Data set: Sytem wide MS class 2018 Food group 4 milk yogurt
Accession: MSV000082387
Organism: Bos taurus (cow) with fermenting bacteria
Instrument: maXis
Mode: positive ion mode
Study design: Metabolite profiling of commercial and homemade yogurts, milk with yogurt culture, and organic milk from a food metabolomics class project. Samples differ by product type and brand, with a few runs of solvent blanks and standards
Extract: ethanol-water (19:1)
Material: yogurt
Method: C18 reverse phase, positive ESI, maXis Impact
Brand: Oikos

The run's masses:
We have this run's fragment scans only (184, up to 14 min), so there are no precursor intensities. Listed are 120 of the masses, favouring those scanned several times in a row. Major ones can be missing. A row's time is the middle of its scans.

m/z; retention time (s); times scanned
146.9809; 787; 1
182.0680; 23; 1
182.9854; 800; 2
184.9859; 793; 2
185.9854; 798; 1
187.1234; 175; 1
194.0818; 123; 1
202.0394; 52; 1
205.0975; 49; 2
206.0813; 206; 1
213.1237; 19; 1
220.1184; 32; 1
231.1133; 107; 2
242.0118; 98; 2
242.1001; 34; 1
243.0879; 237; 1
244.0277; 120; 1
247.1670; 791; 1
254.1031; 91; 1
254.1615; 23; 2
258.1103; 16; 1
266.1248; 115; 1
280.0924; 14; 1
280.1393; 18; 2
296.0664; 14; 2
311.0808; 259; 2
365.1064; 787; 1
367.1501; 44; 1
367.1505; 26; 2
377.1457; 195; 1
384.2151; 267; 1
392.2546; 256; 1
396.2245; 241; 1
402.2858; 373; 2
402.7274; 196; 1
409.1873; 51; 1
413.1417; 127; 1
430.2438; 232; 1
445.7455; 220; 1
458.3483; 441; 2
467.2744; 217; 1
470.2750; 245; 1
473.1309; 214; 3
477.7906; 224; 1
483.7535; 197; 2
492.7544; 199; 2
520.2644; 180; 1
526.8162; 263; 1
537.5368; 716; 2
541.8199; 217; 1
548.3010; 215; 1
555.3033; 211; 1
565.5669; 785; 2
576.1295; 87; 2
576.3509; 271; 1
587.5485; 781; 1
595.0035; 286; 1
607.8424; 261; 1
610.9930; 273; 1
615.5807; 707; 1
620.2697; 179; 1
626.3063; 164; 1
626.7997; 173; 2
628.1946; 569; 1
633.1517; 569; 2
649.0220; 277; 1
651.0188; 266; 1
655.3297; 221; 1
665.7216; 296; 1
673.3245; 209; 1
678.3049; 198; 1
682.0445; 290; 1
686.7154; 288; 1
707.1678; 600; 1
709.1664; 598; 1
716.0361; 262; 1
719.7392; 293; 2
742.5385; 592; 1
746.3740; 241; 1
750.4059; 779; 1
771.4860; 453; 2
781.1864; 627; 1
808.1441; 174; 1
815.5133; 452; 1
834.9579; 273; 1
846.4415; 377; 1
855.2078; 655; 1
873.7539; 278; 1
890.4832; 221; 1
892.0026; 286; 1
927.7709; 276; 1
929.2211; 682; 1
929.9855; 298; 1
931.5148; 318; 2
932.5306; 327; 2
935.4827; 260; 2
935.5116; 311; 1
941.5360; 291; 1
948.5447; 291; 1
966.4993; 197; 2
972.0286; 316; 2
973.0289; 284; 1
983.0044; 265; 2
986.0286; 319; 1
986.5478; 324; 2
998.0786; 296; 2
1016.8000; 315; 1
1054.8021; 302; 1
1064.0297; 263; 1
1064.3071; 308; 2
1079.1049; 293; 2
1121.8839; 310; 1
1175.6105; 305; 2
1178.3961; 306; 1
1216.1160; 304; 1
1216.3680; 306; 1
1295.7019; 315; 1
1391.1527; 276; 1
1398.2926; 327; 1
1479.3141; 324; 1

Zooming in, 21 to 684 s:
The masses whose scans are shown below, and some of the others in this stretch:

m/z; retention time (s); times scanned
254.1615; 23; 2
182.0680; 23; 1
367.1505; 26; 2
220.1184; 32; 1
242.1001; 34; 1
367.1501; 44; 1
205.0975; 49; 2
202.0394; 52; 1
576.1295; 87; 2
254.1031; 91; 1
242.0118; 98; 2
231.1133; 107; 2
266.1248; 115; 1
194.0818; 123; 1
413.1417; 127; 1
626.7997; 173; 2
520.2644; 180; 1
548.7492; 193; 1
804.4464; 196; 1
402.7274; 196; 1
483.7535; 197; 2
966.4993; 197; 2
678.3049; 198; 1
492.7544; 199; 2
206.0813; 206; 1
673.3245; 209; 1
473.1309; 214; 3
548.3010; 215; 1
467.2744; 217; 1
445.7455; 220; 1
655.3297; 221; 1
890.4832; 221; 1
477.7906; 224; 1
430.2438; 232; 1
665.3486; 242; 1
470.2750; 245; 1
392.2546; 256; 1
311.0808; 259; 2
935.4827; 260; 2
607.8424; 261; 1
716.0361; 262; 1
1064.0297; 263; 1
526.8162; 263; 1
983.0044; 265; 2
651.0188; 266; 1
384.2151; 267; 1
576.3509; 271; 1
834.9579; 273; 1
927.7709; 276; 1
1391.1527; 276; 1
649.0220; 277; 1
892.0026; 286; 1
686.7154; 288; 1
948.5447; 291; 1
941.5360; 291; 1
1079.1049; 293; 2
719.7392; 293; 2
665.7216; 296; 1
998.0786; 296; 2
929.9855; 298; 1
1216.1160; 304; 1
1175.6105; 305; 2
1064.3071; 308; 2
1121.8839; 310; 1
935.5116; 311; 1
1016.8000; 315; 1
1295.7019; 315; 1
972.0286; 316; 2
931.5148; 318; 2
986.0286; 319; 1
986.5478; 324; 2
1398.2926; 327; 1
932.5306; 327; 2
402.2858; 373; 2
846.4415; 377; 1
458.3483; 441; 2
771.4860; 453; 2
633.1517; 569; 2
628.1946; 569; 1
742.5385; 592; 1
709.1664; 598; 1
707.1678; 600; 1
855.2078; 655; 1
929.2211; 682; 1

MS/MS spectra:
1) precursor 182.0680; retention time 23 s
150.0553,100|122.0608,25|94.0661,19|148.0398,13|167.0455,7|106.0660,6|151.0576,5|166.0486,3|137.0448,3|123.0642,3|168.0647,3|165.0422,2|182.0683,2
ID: By mass alone: 122.0608 C7H8NO+, 106.0660 C7H8N+. No formula scored well. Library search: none.

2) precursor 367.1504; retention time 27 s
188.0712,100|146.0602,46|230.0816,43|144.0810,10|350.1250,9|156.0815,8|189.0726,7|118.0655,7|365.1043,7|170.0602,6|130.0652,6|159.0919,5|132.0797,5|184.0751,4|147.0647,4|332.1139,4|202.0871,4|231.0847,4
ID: C17H23N2O7+; most likely C17H22N2O7 as [M+H]+. No structure assigned.
Peak assignments: 118.0655 C8H8N+; 130.0652 C9H8N+; 144.0810 C10H10N+; 146.0602 C9H8NO+; 156.0815 C11H10N+; 159.0919 C10H11N2+; 170.0602 C11H8NO+; 188.0712 C11H10NO2+; 230.0816 C13H12NO3+; 332.1139 C17H18NO6+ (H2O + NH3 lost); 350.1250 C17H20NO7+ (NH3 lost)
Ranked candidates for C17H22N2O7 [M+H]+: Tryptophan 2-C-mannoside, NC(Cc1c(C2OC(CO)C(O)C(O)C2O)[nH]c2ccccc12)C(=O)O 0.29; 1-beta-D-Glucopyranosyl-L-tryptophan, NC(Cc1cn(C2OC(CO)C(O)C(O)C2O)c2ccccc12)C(=O)O 0.09; NC(Cc1c[nH]c2ccccc12)C(=O)OC1C(O)OC(CO)C(O)C1O 0.04; something else 0.58

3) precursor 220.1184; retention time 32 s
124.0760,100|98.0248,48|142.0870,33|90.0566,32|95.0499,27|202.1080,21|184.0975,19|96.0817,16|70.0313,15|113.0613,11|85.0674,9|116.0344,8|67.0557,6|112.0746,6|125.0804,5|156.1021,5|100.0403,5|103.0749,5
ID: Best structure, with high confidence: pantothenic acid, CC(C)(CO)C(O)C(=O)NCCC(=O)O (C9H17NO5, [M+H]+).
Peak assignments: 95.0499 C6H7O+; 96.0817 C6H10N+; 98.0248 C4H4NO2+; 100.0403 C4H6NO2+; 103.0749 C5H11O2+ (piece *C(O)C(C)(C)CO); 116.0344 C4H6NO3+ (piece *C(=O)NCCC(=O)O); 124.0760 C7H10NO+; 142.0870 C7H12NO2+ (C2H6O3 lost); 156.1021 C8H14NO2+ (CH2O2 + H2O lost); 184.0975 C9H14NO3+ (2 H2O lost); 202.1080 C9H16NO4+ (H2O lost)
Ranked candidates for C9H17NO5 [M+H]+: pantothenic acid, CC(C)(CO)C(O)C(=O)NCCC(=O)O 0.94; something else 0.06

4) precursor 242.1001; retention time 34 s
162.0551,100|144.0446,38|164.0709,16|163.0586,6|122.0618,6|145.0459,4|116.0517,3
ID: Elutes with scan 3, and together they fit one molecule, C9H17NO5, as [M+H]+ there and [M+Na]+ here. The ion is then C9H17NNaO5+.

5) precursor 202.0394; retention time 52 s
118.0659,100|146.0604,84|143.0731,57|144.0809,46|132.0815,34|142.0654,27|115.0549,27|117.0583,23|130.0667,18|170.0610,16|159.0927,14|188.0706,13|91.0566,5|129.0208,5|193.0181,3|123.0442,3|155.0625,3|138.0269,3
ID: No formula scored well. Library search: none.

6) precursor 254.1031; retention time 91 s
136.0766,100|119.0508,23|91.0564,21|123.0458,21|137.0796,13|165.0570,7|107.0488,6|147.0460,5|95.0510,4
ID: By mass alone: 136.0766 C8H10NO+. No formula scored well. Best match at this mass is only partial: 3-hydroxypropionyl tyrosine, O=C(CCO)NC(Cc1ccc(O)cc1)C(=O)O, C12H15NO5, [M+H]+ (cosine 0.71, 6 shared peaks).

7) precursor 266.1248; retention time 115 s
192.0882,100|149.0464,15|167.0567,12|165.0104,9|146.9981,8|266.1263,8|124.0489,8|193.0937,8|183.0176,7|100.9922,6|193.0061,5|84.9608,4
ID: By mass alone: 167.0567 C6H7N4O2+, 149.0464 C6H5N4O+. Formula candidates: C11H16N5O3+ 0.48. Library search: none.

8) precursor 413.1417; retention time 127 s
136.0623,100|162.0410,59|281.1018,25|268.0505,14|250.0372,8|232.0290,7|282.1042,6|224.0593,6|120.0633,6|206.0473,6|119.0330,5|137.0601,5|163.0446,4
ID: Likely N6-Threonylcarbamoyladenosine, CC(O)C(NC(=O)Nc1ncnc2c1ncn2C1OC(CO)C(O)C1O)C(=O)O (C15H20N6O8, [M+H]+).
Peak assignments: 136.0623 C5H6N5+ protonated adenine; 137.0601 C8H9O2+; 281.1018 C12H15N3O5+•
Ranked candidates for C15H20N6O8 [M+H]+: N6-Threonylcarbamoyladenosine, CC(O)C(NC(=O)Nc1ncnc2c1ncn2C1OC(CO)C(O)C1O)C(=O)O 0.74; something else 0.26

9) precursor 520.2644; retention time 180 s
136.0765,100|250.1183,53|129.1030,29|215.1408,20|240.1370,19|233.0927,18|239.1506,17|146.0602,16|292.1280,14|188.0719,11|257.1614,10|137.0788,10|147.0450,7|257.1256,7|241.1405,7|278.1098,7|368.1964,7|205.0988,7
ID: By mass alone: 146.0602 C9H8NO+, 136.0765 C8H10NO+, 129.1030 C6H13N2O+. No formula scored well. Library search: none.

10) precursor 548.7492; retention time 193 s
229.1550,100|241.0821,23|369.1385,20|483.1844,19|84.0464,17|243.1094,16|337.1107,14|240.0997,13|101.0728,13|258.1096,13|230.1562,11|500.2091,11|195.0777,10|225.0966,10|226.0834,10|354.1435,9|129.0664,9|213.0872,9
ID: By mass alone: 129.0664 C5H9N2O2+. No formula scored well. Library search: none.

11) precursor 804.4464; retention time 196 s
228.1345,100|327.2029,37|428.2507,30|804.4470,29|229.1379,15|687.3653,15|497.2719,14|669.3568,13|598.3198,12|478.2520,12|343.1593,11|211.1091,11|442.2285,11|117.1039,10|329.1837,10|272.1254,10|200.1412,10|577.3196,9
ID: C34H62N9O13+; most likely C34H61N9O13 as [M+H]+. No structure assigned.
Peak assignments: 211.1091 C10H15N2O3+; 228.1345 C10H18N3O3+; 272.1254 C11H18N3O5+; 327.2029 C14H31O8+; 343.1593 C9H23N6O8+; 428.2507 C18H38NO10+; 497.2719 C21H41N2O11+; 598.3198 C25H48N3O13+; 669.3568 C26H51N7O13+•; 804.4470 precursor
Ranked candidates for C34H61N9O13 [M+H]+: CC(NC(=O)C(NC(=O)C(CO)NC(=O)C(NC(=O)C(NC(=O)C(CCC(N)=O)NC(=O)C(N)C(C)C)C(C)C)C(C)O)C(C)O)C(=O)NC(C(=O)O)C(C)C (in silico) 0.13; something else 0.87

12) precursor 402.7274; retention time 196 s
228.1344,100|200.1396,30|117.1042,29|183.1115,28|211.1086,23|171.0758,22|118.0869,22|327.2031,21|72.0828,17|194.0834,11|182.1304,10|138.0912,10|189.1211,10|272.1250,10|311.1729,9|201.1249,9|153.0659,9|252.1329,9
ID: By mass alone: 118.0869 C5H12NO2+. No formula scored well. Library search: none.

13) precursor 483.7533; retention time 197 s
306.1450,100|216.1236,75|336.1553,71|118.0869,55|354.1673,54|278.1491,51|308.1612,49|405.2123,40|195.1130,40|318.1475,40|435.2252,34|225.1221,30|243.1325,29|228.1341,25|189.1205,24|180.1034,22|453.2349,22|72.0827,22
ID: By mass alone: 118.0869 C5H12NO2+. No formula scored well. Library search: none.

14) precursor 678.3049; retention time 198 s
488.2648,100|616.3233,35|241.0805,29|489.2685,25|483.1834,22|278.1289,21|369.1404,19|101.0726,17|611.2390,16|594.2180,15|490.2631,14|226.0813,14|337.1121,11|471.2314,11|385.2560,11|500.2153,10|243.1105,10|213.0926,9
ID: Formula candidates: C29H54NNaO11PS+ 0.51. Top candidate: [M+Na]+ of C29H54NO11PS. Assuming C29H54NNaO11PS+: peaks explained: 616.3233 C28H52NNaO10P+, 483.1834 C20H36O9PS+, 471.2314 C22H41NaO5PS+. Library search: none.

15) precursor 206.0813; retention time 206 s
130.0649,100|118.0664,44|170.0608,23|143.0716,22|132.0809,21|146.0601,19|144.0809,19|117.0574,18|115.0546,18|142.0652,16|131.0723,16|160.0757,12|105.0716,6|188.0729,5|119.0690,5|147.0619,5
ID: Likely Indolelactic acid, O=C(O)C(O)Cc1c[nH]c2ccccc12 (C11H11NO3, [M+H]+).
Peak assignments: 115.0546 C9H7+ (C2H5NO3 lost); 117.0574 C8H7N+•; 118.0664 C8H8N+ (piece *c1c[nH]c2ccccc12); 130.0649 C9H8N+ indolylmethyl (quinolinium); 132.0809 C9H10N+ (piece *Cc1c[nH]c2ccccc12); 142.0652 C10H8N+ (CH2O2 + H2O lost); 144.0809 C10H10N+ (CH2O3 lost); 146.0601 C9H8NO+ (C2H4O2 lost); 160.0757 C10H10NO+ (CH2O2 lost); 170.0608 C11H8NO+ (2 H2O lost)
Ranked candidates for C11H11NO3 [M+H]+: Indolelactic acid, O=C(O)C(O)Cc1c[nH]c2ccccc12 0.90; something else 0.10

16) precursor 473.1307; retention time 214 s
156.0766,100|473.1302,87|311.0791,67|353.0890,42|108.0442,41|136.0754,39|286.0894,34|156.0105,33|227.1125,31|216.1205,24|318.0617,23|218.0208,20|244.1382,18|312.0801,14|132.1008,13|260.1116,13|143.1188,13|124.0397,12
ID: Mass differences fit C6H10O5 to 311.0791. By mass alone: 143.1188 C7H15N2O+, 124.0397 C6H6NO2+. No formula scored well. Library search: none.

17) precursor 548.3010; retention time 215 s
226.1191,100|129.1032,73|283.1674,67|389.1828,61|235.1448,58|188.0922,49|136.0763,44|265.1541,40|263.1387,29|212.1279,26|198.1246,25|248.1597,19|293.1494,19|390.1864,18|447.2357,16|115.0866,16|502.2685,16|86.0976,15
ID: By mass alone: 136.0763 C8H10NO+, 129.1032 C6H13N2O+, 115.0866 C5H11N2O+. No formula scored well. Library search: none.

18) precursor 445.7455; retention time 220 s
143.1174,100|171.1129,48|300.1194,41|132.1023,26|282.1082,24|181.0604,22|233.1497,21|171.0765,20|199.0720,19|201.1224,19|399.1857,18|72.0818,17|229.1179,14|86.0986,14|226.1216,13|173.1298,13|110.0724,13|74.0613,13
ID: By mass alone: 132.1023 C6H14NO2+. No formula scored well. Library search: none.

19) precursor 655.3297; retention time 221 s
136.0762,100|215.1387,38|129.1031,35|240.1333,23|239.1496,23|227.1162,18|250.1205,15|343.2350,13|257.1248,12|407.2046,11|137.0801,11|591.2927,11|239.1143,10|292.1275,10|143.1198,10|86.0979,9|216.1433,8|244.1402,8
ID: By mass alone: 136.0762 C8H10NO+, 129.1031 C6H13N2O+. No formula scored well. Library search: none.

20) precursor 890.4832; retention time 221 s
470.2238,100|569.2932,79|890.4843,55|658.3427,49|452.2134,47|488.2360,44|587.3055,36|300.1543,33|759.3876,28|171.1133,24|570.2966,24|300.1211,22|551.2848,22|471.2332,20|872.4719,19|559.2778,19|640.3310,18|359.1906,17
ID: By mass alone: 171.1133 C8H15N2O2+. No formula scored well. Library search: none.

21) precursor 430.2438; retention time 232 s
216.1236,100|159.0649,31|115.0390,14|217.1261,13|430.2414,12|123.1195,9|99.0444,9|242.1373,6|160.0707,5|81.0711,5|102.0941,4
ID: By mass alone: 115.0390 C5H7O3+, 99.0444 C5H7O2+. No formula scored well. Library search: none.

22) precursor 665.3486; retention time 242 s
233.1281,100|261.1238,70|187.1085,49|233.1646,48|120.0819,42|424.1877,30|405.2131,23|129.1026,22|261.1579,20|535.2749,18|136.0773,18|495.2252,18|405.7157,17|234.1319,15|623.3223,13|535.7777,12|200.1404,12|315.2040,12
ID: By mass alone: 129.1026 C6H13N2O+. No formula scored well. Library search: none.

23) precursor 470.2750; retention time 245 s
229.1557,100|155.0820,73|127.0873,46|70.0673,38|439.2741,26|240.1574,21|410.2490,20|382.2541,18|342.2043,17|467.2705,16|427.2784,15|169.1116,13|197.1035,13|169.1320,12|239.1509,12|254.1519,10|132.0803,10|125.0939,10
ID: By mass alone: 155.0820 C7H11N2O2+, 127.0873 C6H11N2O+. No formula scored well. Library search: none.

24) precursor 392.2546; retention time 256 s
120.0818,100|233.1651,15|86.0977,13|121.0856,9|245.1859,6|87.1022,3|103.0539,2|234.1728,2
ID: [M+H]+ of C21H33N3O4; a weak lead is Phe-Leu-Ile, CCC(C)C(NC(=O)C(CC(C)C)NC(=O)C(N)Cc1ccccc1)C(=O)O or something close to it.
Peak assignments: 86.0977 C5H12N+; 120.0818 C8H10N+; 233.1651 C14H21N2O+

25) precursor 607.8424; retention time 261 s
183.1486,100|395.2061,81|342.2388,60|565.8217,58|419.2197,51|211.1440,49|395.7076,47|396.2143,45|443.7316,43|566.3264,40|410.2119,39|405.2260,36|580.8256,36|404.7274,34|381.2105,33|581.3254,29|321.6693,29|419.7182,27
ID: No formula scored well. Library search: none.

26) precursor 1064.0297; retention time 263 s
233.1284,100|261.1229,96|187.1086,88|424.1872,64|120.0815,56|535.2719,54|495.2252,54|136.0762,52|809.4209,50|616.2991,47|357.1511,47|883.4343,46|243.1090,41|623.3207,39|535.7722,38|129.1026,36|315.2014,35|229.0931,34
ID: By mass alone: 136.0762 C8H10NO+, 129.1026 C6H13N2O+, 120.0815 C8H10N+. No formula scored well. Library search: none.

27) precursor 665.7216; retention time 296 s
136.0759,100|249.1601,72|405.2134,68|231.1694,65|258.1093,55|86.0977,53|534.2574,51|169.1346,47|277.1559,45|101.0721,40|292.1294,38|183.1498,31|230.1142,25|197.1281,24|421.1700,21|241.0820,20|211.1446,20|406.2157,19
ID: By mass alone: 169.1346 C9H17N2O+, 136.0759 C8H10NO+. No formula scored well. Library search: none.

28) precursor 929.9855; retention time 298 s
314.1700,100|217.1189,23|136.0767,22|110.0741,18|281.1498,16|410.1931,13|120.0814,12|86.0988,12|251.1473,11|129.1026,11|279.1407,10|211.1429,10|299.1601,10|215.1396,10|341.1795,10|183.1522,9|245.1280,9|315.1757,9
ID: By mass alone: 129.1026 C6H13N2O+, 120.0814 C8H10N+. No formula scored well. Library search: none.

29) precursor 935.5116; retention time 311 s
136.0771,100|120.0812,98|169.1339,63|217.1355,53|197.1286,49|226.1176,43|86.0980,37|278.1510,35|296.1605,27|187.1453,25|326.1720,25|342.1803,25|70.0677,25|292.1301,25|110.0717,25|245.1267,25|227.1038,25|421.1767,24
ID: By mass alone: 169.1339 C9H17N2O+, 120.0812 C8H10N+, 110.0717 C5H8N3+. No formula scored well. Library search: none.

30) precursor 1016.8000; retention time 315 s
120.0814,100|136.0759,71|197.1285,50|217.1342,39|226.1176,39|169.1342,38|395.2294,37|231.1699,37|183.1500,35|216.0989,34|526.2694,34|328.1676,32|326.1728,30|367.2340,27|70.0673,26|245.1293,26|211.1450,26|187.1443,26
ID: By mass alone: 169.1342 C9H17N2O+, 136.0759 C8H10NO+, 120.0814 C8H10N+. No formula scored well. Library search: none.

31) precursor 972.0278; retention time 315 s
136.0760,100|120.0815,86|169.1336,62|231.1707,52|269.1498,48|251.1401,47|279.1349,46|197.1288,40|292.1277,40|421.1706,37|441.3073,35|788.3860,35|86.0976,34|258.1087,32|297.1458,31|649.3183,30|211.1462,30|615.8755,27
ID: By mass alone: 136.0760 C8H10NO+, 120.0815 C8H10N+. No formula scored well. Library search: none.

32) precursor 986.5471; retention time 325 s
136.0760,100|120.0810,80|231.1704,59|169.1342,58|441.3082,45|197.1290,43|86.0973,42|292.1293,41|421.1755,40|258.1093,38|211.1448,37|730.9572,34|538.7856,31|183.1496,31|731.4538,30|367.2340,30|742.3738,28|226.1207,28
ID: By mass alone: 169.1342 C9H17N2O+, 136.0760 C8H10NO+, 120.0810 C8H10N+. No formula scored well. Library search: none.

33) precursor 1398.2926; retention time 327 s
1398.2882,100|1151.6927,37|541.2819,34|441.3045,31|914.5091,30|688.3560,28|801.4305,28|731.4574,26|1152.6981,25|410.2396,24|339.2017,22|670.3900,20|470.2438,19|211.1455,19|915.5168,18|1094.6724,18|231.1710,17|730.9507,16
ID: No formula scored well. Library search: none.

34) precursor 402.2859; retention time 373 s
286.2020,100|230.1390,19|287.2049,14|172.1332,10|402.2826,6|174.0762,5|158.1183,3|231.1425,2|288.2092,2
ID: [M+H]+ of C21H39NO6; best candidate, uncertain: butyl 3-[bis(3-butoxy-3-oxopropyl)amino]propanoate, CCCCOC(=O)CCN(CCC(=O)OCCCC)CCC(=O)OCCCC.
Peak assignments: 172.1332 C9H18NO2+; 174.0762 C7H12NO4+; 230.1390 C11H20NO4+; 286.2020 C15H28NO4+; 402.2826 precursor
Ranked candidates for C21H39NO6 [M+H]+: butyl 3-[bis(3-butoxy-3-oxopropyl)amino]propanoate, CCCCOC(=O)CCN(CCC(=O)OCCCC)CCC(=O)OCCCC 0.54; CC(C)COC(=O)CCN(CCC(=O)OCC(C)C)CCC(=O)OCC(C)C 0.09; something else 0.37

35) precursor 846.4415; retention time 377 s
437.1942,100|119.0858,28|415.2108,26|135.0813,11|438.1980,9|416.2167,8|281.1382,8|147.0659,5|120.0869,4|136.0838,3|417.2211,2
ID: By mass alone: 135.0813 C9H11O+, 119.0858 C9H11+. No formula scored well. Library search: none.

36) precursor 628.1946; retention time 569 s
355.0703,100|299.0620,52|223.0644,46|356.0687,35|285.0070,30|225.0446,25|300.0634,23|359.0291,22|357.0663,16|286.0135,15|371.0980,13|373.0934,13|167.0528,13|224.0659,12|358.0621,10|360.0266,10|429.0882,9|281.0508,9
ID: Likely siloxane background ion.

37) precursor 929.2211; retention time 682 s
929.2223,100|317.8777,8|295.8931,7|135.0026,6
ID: Likely siloxane background ion. This scan alone may not settle the call.

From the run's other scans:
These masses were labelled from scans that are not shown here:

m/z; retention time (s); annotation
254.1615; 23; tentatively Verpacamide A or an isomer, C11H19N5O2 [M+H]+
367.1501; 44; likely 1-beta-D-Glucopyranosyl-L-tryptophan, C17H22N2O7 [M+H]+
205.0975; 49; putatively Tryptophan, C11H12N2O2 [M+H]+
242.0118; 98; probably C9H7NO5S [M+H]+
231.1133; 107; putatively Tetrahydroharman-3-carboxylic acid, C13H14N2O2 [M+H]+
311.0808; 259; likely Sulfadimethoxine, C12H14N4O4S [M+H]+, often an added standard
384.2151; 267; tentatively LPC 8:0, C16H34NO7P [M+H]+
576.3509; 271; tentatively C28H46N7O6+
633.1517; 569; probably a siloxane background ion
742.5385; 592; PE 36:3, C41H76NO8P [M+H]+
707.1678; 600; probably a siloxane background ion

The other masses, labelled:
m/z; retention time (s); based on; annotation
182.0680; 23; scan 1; no label
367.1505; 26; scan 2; probably C17H22N2O7 [M+H]+
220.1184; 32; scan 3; pantothenic acid, C9H17NO5 [M+H]+
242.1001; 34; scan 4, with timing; probably [M+Na]+ of the molecule that gives 220.1184 (pantothenic acid)
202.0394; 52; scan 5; no label
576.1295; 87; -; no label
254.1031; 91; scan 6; no label
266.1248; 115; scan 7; no label
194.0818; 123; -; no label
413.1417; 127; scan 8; likely N6-Threonylcarbamoyladenosine, C15H20N6O8 [M+H]+
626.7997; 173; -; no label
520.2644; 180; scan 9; no label
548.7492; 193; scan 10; no label
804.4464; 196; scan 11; probably C34H61N9O13 [M+H]+
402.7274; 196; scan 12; no label
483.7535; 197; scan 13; no label
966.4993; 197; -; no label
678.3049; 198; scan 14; no label
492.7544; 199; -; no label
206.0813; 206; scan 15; likely Indolelactic acid, C11H11NO3 [M+H]+
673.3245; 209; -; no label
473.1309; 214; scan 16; no label
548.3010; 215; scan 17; no label
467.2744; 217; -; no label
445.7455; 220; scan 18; no label
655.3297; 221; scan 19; no label
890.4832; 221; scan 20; no label
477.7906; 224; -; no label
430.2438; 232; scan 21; no label
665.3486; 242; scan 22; no label
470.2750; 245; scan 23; no label
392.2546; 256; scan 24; tentatively Phe-Leu-Ile or an isomer, C21H33N3O4 [M+H]+
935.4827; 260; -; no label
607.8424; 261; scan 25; no label
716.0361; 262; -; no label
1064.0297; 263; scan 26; no label
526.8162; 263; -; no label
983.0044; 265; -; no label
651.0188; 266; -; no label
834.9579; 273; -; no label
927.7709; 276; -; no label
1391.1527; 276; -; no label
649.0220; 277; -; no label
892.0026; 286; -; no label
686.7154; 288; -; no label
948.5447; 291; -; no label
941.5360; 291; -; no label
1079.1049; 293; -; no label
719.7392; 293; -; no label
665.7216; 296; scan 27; no label
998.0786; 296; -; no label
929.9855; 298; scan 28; no label
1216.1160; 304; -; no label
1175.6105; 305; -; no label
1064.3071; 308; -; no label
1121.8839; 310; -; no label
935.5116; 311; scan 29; no label
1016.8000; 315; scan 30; no label
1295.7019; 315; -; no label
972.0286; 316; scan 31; no label
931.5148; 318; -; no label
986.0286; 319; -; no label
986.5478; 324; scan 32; no label
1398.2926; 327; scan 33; no label
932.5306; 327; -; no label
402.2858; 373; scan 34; tentatively butyl 3-[bis(3-butoxy-3-oxopropyl)amino]propanoate, C21H39NO6 [M+H]+, usually a lab contaminant
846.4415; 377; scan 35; no label
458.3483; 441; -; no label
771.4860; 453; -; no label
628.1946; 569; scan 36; probably a siloxane background ion
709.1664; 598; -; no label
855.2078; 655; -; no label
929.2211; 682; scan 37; probably a siloxane background ion

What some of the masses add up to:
- At 32 s, 2 masses probably come from one molecule, pantothenic acid (C9H17NO5): 220.1184 [M+H]+ and 242.1001 [M+Na]+.